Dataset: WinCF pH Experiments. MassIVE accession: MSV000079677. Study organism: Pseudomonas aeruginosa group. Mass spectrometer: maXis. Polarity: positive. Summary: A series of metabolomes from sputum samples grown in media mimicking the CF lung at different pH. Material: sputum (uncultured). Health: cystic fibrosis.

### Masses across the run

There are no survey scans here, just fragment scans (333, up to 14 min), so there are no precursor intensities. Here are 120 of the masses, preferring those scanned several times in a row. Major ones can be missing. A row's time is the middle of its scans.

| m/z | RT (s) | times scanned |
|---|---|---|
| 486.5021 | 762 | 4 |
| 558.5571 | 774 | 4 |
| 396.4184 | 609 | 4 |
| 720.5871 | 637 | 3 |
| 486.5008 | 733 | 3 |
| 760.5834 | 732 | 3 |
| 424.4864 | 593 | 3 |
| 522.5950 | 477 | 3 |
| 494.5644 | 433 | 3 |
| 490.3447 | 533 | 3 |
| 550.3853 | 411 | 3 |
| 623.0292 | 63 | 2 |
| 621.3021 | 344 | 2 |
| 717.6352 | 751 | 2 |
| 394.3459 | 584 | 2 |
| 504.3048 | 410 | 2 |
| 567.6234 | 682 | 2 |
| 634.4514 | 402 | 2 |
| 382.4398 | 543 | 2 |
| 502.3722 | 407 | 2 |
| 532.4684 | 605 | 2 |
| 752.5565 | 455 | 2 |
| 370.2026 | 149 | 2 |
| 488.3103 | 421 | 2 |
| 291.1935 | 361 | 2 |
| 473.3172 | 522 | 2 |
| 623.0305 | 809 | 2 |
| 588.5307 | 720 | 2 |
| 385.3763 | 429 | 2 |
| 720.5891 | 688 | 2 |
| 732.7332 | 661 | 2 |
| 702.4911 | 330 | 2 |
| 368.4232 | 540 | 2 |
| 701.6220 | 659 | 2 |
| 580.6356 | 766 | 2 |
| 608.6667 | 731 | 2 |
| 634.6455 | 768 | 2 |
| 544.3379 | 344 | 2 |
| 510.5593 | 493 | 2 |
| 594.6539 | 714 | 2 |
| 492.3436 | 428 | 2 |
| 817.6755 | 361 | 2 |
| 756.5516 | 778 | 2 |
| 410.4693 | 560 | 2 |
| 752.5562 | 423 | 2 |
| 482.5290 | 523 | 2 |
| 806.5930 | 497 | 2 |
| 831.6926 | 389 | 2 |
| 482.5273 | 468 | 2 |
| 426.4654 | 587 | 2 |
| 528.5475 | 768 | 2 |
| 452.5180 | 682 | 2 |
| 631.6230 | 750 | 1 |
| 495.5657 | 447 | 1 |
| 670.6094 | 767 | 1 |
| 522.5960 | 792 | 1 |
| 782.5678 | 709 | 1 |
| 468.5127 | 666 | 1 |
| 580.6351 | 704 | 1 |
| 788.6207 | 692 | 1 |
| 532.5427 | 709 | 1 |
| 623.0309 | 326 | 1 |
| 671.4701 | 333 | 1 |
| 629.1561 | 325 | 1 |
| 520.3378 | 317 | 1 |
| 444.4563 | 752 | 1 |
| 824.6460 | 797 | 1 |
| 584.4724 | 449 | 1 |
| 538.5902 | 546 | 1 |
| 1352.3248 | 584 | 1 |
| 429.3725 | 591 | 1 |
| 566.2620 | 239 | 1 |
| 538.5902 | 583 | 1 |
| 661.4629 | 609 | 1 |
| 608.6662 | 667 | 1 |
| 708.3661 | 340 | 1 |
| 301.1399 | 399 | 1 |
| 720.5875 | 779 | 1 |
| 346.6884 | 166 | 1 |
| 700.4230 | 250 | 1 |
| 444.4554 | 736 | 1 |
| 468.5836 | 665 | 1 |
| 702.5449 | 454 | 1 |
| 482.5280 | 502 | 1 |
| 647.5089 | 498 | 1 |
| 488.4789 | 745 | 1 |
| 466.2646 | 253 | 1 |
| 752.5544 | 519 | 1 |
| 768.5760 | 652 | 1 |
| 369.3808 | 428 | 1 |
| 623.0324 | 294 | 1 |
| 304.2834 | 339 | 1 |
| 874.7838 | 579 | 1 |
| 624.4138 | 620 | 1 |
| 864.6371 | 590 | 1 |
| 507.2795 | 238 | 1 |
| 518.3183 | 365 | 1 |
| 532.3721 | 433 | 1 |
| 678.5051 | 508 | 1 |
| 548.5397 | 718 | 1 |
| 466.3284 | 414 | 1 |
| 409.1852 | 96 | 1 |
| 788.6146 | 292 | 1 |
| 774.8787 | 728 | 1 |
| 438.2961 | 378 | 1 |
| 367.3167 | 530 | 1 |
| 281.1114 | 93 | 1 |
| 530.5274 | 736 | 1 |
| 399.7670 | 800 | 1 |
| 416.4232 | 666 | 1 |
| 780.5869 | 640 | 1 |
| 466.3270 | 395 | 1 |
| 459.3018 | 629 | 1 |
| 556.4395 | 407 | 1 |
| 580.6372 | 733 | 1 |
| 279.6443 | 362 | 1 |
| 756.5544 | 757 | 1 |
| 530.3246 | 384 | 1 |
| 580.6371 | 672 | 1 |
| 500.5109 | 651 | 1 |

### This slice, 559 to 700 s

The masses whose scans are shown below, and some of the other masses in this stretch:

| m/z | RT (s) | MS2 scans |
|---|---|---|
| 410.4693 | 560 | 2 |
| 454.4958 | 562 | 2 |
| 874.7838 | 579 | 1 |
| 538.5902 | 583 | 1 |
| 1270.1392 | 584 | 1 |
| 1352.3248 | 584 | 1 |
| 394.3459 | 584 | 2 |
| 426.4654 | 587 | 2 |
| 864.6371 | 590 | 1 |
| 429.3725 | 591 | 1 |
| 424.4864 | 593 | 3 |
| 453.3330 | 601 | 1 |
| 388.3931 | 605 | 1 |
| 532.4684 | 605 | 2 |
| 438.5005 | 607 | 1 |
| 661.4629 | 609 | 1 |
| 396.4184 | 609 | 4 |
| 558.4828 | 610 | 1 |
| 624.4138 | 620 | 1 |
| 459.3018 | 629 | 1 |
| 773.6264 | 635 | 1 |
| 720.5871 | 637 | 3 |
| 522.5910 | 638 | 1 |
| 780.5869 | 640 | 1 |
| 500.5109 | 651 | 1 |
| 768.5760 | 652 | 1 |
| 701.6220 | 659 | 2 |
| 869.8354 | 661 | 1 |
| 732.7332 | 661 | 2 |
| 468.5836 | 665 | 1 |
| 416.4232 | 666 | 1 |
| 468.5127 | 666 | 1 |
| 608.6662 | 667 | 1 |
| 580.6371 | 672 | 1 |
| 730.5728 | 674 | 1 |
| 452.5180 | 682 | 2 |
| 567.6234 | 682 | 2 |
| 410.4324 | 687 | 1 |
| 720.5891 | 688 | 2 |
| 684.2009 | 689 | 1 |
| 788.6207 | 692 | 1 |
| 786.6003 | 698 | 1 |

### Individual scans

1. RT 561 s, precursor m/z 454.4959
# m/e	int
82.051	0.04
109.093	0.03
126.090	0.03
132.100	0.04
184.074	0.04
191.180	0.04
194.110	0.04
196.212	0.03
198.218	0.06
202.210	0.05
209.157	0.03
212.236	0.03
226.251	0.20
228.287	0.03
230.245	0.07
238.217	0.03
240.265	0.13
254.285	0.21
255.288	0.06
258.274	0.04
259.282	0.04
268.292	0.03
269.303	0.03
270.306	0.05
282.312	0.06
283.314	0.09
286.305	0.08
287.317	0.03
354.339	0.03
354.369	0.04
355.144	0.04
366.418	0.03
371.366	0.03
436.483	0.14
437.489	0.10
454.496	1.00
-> Best ion formula, uncertain: C30H64NO+. This scan alone may not settle the call.

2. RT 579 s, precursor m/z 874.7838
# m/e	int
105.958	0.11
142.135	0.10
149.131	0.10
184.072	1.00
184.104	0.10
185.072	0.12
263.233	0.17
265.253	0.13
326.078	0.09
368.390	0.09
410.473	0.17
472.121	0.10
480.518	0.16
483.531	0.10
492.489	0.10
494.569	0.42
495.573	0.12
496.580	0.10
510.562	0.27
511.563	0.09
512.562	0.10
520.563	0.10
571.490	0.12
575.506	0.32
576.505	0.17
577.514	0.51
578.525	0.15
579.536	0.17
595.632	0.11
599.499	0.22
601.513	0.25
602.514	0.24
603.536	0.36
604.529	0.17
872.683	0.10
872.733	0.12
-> Formula only (level 4): ion C55H104NO6+; adduct uncertain.
Peaks:
265.253 C18H33O+
368.390 C24H50NO+
410.473 C28H60N+
510.562 C34H72NO+
571.490 C34H67O6+
575.506 C37H67O4+
579.536 C37H71O4+
602.514 C38H68NO4+
603.536 C39H71O4+
604.529 C38H70NO4+

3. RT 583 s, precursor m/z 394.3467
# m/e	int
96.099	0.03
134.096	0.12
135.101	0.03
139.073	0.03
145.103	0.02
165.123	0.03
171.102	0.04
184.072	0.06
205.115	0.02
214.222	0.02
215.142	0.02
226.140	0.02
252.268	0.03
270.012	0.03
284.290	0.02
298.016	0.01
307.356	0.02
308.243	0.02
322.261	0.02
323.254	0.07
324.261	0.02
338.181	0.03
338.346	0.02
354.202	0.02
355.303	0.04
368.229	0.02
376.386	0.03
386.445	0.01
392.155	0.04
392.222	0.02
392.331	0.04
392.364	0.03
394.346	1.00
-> Fragments with one fitting formula: 171.102 C9H15O3+, 165.123 C6H17N2O3+, 134.096 C9H12N+.

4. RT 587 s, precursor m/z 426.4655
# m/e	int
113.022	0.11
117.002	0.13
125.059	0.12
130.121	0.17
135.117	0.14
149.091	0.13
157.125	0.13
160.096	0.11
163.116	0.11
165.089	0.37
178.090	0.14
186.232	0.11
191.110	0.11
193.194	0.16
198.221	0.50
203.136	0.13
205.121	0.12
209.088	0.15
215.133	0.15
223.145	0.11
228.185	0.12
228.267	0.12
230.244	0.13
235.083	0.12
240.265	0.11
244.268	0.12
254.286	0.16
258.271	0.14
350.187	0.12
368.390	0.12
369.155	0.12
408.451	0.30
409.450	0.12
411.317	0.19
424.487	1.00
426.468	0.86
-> Fragments with one fitting formula: 149.091 C5H13N2O3+, 135.117 C10H15+.

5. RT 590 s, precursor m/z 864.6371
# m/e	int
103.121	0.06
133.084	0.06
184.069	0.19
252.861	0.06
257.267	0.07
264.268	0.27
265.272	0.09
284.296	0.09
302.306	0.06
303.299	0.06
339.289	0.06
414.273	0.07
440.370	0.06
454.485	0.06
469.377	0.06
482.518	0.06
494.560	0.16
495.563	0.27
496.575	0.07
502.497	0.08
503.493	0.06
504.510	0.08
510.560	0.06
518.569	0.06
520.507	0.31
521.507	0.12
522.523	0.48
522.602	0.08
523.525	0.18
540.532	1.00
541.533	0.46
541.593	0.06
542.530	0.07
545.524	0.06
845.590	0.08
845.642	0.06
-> C46H90NO13+; most likely C46H89NO13 as [M+H]+. No structure assigned. Likely class: Sphingolipids.
Peaks:
264.268 C18H34N+
284.296 C18H38NO+
302.306 C18H40NO2+
339.289 C21H39O3+
440.370 C26H50NO4+
502.497 C34H64NO+
504.510 C34H66NO+
510.560 C34H72NO+
518.569 C36H72N+
520.507 C34H66NO2+
522.523 C34H68NO2+
540.532 C34H70NO3+

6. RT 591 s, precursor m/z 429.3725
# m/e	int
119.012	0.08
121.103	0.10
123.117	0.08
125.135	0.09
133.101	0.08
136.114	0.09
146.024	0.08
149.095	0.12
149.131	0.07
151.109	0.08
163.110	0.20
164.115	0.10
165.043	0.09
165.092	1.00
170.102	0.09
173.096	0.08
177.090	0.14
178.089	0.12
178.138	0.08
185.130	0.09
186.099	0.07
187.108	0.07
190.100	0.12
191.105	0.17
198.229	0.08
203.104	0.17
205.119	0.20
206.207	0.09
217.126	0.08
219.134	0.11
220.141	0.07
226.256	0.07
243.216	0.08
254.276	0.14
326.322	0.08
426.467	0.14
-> Composition C29H49O2+; not identified further.
Peaks:
123.117 C9H15+
133.101 C10H13+
149.095 C10H13O+
149.131 C11H17+
165.092 C10H13O2+
173.096 C12H13O+
177.090 C11H13O2+
191.105 C12H15O2+

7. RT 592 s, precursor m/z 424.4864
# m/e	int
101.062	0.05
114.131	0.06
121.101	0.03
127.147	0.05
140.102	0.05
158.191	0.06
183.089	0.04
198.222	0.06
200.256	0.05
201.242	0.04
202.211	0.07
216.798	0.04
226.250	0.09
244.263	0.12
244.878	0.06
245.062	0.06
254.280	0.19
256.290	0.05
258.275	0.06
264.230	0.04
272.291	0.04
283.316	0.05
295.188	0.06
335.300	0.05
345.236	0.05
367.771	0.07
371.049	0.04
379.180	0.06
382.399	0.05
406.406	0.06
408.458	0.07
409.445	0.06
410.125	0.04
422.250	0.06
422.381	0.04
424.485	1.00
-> Best ion formula, uncertain: C29H62N+. This scan alone may not settle the call.

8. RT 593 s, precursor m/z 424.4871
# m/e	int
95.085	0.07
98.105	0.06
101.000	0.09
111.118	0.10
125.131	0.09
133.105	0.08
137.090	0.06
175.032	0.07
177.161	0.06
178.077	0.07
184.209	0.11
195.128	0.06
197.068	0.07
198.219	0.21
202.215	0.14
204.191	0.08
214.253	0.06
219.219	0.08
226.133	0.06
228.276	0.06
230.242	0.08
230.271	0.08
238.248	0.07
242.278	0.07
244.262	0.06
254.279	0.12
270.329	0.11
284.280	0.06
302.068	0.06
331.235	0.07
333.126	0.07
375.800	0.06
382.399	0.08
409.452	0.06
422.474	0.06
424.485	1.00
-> Best ion formula, uncertain: C29H62N+. This scan alone may not settle the call.

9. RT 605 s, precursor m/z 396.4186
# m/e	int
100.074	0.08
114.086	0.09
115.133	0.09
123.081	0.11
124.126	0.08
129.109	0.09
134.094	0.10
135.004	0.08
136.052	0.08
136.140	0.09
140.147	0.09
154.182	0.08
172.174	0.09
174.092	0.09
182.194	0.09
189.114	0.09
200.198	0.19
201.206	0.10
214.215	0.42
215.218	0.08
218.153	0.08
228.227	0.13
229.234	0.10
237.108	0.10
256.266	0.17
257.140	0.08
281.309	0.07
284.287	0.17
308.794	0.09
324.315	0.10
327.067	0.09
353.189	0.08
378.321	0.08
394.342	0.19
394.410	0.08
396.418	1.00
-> Best ion formula, uncertain: C26H54NO+. This scan alone may not settle the call.

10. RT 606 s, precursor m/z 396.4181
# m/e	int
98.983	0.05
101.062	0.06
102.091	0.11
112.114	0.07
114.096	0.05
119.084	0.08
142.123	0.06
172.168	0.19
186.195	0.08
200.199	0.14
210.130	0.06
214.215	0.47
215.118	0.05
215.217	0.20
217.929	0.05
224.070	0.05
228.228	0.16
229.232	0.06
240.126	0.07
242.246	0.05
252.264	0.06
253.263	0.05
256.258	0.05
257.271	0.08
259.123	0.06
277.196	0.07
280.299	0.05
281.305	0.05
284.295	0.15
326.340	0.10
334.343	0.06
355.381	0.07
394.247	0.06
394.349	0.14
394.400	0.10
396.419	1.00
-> Best ion formula, uncertain: C26H54NO+.

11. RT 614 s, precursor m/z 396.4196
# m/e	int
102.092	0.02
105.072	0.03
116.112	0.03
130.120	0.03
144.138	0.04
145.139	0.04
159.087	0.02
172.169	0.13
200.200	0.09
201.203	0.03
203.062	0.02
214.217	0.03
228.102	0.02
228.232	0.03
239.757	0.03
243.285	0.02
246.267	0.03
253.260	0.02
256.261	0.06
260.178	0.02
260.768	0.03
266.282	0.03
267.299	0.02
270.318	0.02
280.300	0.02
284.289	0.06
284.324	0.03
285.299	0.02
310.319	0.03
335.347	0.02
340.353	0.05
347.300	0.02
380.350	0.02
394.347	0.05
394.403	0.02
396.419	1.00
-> Best ion formula, uncertain: C26H54NO+.

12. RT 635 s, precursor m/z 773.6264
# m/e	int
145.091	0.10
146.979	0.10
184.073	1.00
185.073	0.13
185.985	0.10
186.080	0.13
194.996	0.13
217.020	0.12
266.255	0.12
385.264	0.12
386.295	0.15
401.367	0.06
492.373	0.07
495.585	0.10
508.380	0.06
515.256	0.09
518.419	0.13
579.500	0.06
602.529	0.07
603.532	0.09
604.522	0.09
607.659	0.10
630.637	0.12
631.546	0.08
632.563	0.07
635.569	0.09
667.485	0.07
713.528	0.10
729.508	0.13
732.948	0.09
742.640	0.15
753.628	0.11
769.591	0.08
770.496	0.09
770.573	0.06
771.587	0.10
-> A weak lead: PC O-36:2, C44H86NO7P, [M+H]+. The selected precursor is its M+1 isotope peak.

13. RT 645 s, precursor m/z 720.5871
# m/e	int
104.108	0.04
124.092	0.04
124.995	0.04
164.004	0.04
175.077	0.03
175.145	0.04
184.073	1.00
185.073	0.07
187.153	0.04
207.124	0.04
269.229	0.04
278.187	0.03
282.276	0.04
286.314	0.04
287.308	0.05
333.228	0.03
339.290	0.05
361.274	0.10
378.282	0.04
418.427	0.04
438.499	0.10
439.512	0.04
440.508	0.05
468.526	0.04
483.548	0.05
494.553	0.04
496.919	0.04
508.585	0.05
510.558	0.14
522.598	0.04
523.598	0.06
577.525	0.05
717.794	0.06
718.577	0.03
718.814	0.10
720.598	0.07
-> [M+H]+ of PC O-32:0, C40H82NO7P (rule-based lipid annotation). Only the total of carbons and double bonds is known.
Peaks:
339.290 C21H39O3+
361.274 C23H37O3+
510.558 C34H72NO+
522.598 C36H76N+ loss of C4H7O7P
720.598 C40H83NO7P+ precursor

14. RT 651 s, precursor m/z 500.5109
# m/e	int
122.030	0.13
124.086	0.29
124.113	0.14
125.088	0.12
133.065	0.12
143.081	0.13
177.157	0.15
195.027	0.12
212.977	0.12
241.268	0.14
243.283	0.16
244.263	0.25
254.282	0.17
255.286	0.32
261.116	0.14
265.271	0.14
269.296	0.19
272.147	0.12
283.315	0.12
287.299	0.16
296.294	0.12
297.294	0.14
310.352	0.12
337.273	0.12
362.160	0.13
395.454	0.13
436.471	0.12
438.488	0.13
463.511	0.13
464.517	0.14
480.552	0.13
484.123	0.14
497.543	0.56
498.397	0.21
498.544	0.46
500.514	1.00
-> Fragments with one fitting formula: 143.081 C6H11N2O2+, 124.086 C6H10N3+.

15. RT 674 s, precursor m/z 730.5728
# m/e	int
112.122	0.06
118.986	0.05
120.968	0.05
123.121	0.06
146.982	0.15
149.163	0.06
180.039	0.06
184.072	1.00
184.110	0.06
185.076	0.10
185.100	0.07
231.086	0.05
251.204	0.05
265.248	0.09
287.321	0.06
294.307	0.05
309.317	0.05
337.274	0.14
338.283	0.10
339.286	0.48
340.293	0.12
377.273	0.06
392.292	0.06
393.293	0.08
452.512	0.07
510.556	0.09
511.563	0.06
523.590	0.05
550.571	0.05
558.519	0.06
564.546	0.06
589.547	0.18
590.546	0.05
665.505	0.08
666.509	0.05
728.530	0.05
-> Composition C41H81NO7P+; not identified further. Likely class: Glycerophospholipids.
Peaks:
120.968 C2H2O4P+
184.110 C6H19NO3P+
337.274 C21H37O3+

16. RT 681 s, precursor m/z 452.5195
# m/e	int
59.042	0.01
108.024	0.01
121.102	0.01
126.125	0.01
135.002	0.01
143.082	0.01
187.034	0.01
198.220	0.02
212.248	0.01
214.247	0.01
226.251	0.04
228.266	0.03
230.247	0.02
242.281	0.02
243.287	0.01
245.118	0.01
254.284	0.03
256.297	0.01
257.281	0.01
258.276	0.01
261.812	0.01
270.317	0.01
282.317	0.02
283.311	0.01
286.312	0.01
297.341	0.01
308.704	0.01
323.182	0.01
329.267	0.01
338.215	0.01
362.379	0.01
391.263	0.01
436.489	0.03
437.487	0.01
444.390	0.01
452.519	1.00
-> Best ion formula, uncertain: C31H66N+. This scan alone may not settle the call.

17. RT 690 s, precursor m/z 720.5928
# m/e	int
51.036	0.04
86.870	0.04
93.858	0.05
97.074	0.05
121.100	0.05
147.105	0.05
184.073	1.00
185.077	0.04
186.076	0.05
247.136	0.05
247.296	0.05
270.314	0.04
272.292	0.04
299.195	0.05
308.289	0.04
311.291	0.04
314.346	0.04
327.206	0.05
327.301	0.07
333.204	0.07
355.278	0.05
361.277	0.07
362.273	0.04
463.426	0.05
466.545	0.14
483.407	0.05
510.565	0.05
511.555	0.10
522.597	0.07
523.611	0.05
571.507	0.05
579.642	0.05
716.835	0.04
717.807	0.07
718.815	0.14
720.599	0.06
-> Lipid: PC O-32:0 (C40H82NO7P, [M+H]+).
Peaks:
270.314 C18H40N+
333.204 C20H29O4+
463.426 C27H60O3P+
522.597 C36H76N+ loss of C4H7O7P
571.507 C38H67O3+

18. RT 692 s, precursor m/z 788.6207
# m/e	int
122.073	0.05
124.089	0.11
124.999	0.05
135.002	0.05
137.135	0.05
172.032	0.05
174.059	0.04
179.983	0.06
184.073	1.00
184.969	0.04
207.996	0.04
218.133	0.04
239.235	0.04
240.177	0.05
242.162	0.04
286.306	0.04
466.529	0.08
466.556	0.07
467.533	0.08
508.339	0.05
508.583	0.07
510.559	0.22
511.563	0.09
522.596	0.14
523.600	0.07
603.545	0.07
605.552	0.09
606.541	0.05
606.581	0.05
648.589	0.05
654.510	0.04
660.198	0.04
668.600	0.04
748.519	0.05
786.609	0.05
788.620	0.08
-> Fragments are those of a phosphatidylcholine. Mass fits PC 36:1, C44H86NO8P, as [M+H]+.
Peaks:
124.999 C2H6O4P+
239.235 C16H31O+
508.339 C25H51NO7P+
508.583 C35H74N+
510.559 C34H72NO+
522.596 C36H76N+
606.541 C38H72NO4+ loss of C6H15O4P
606.581 C39H76NO3+ loss of C5H11O5P
648.589 C41H78NO4+ loss of C3H9O4P
654.510 C34H73NO8P+ loss of C10H14
788.620 C44H87NO8P+ precursor

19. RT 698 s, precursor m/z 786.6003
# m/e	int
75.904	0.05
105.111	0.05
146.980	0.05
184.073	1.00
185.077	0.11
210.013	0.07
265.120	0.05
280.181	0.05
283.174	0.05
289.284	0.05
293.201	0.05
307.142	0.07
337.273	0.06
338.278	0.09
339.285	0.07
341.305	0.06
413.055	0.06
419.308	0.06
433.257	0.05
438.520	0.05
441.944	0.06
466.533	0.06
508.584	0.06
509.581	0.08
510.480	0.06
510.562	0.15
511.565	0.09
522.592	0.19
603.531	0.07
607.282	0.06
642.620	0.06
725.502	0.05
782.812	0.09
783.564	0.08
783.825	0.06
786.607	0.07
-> Composition C44H85NO8P+; not identified further. Likely class: Glycerophospholipids.
Peaks:
337.273 C21H37O3+
341.305 C21H41O3+
466.533 C32H68N+
508.584 C35H74N+
510.562 C34H72NO+
603.531 C39H71O4+ loss of C5H14NO4P
642.620 C43H80NO2+ loss of CH5O6P
786.607 C44H85NO8P+ precursor

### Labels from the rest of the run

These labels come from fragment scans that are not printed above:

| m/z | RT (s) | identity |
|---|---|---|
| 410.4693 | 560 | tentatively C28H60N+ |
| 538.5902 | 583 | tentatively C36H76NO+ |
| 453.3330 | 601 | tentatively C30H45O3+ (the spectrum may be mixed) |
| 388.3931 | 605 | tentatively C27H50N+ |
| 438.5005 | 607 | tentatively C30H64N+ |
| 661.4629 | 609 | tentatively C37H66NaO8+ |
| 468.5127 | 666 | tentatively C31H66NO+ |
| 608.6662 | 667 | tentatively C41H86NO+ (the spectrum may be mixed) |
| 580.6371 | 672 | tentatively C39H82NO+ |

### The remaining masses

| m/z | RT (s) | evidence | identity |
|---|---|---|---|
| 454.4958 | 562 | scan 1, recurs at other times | tentatively C30H64NO+ (perhaps background, or a peak's tail) |
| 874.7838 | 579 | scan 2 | C55H104NO6+ |
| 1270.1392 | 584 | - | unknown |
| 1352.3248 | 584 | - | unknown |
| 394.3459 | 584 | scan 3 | unknown |
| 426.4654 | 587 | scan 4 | unknown |
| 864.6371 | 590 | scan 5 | probably C46H89NO13 [M+H]+ |
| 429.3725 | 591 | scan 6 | C29H49O2+ |
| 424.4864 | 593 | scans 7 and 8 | tentatively C29H62N+ |
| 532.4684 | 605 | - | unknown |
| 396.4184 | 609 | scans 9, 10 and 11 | tentatively C26H54NO+ |
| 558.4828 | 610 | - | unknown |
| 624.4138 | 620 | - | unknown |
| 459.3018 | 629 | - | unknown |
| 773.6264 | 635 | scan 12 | perhaps an isotope peak of C44H87NO7P+ |
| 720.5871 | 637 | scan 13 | PC O-32:0, C40H82NO7P [M+H]+ |
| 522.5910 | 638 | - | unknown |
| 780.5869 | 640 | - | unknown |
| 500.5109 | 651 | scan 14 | unknown |
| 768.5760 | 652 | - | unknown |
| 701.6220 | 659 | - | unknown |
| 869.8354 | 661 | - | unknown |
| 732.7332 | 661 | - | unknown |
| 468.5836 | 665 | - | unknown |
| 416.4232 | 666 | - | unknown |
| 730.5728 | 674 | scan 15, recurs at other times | C41H81NO7P+ (perhaps background, or a peak's tail) |
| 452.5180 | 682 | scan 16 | tentatively C31H66N+ |
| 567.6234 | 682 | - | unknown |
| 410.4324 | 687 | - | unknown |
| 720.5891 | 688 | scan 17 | PC O-32:0, C40H82NO7P [M+H]+ |
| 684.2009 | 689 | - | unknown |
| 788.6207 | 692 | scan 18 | PC 36:1, C44H86NO8P [M+H]+ |
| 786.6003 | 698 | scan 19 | C44H85NO8P+ |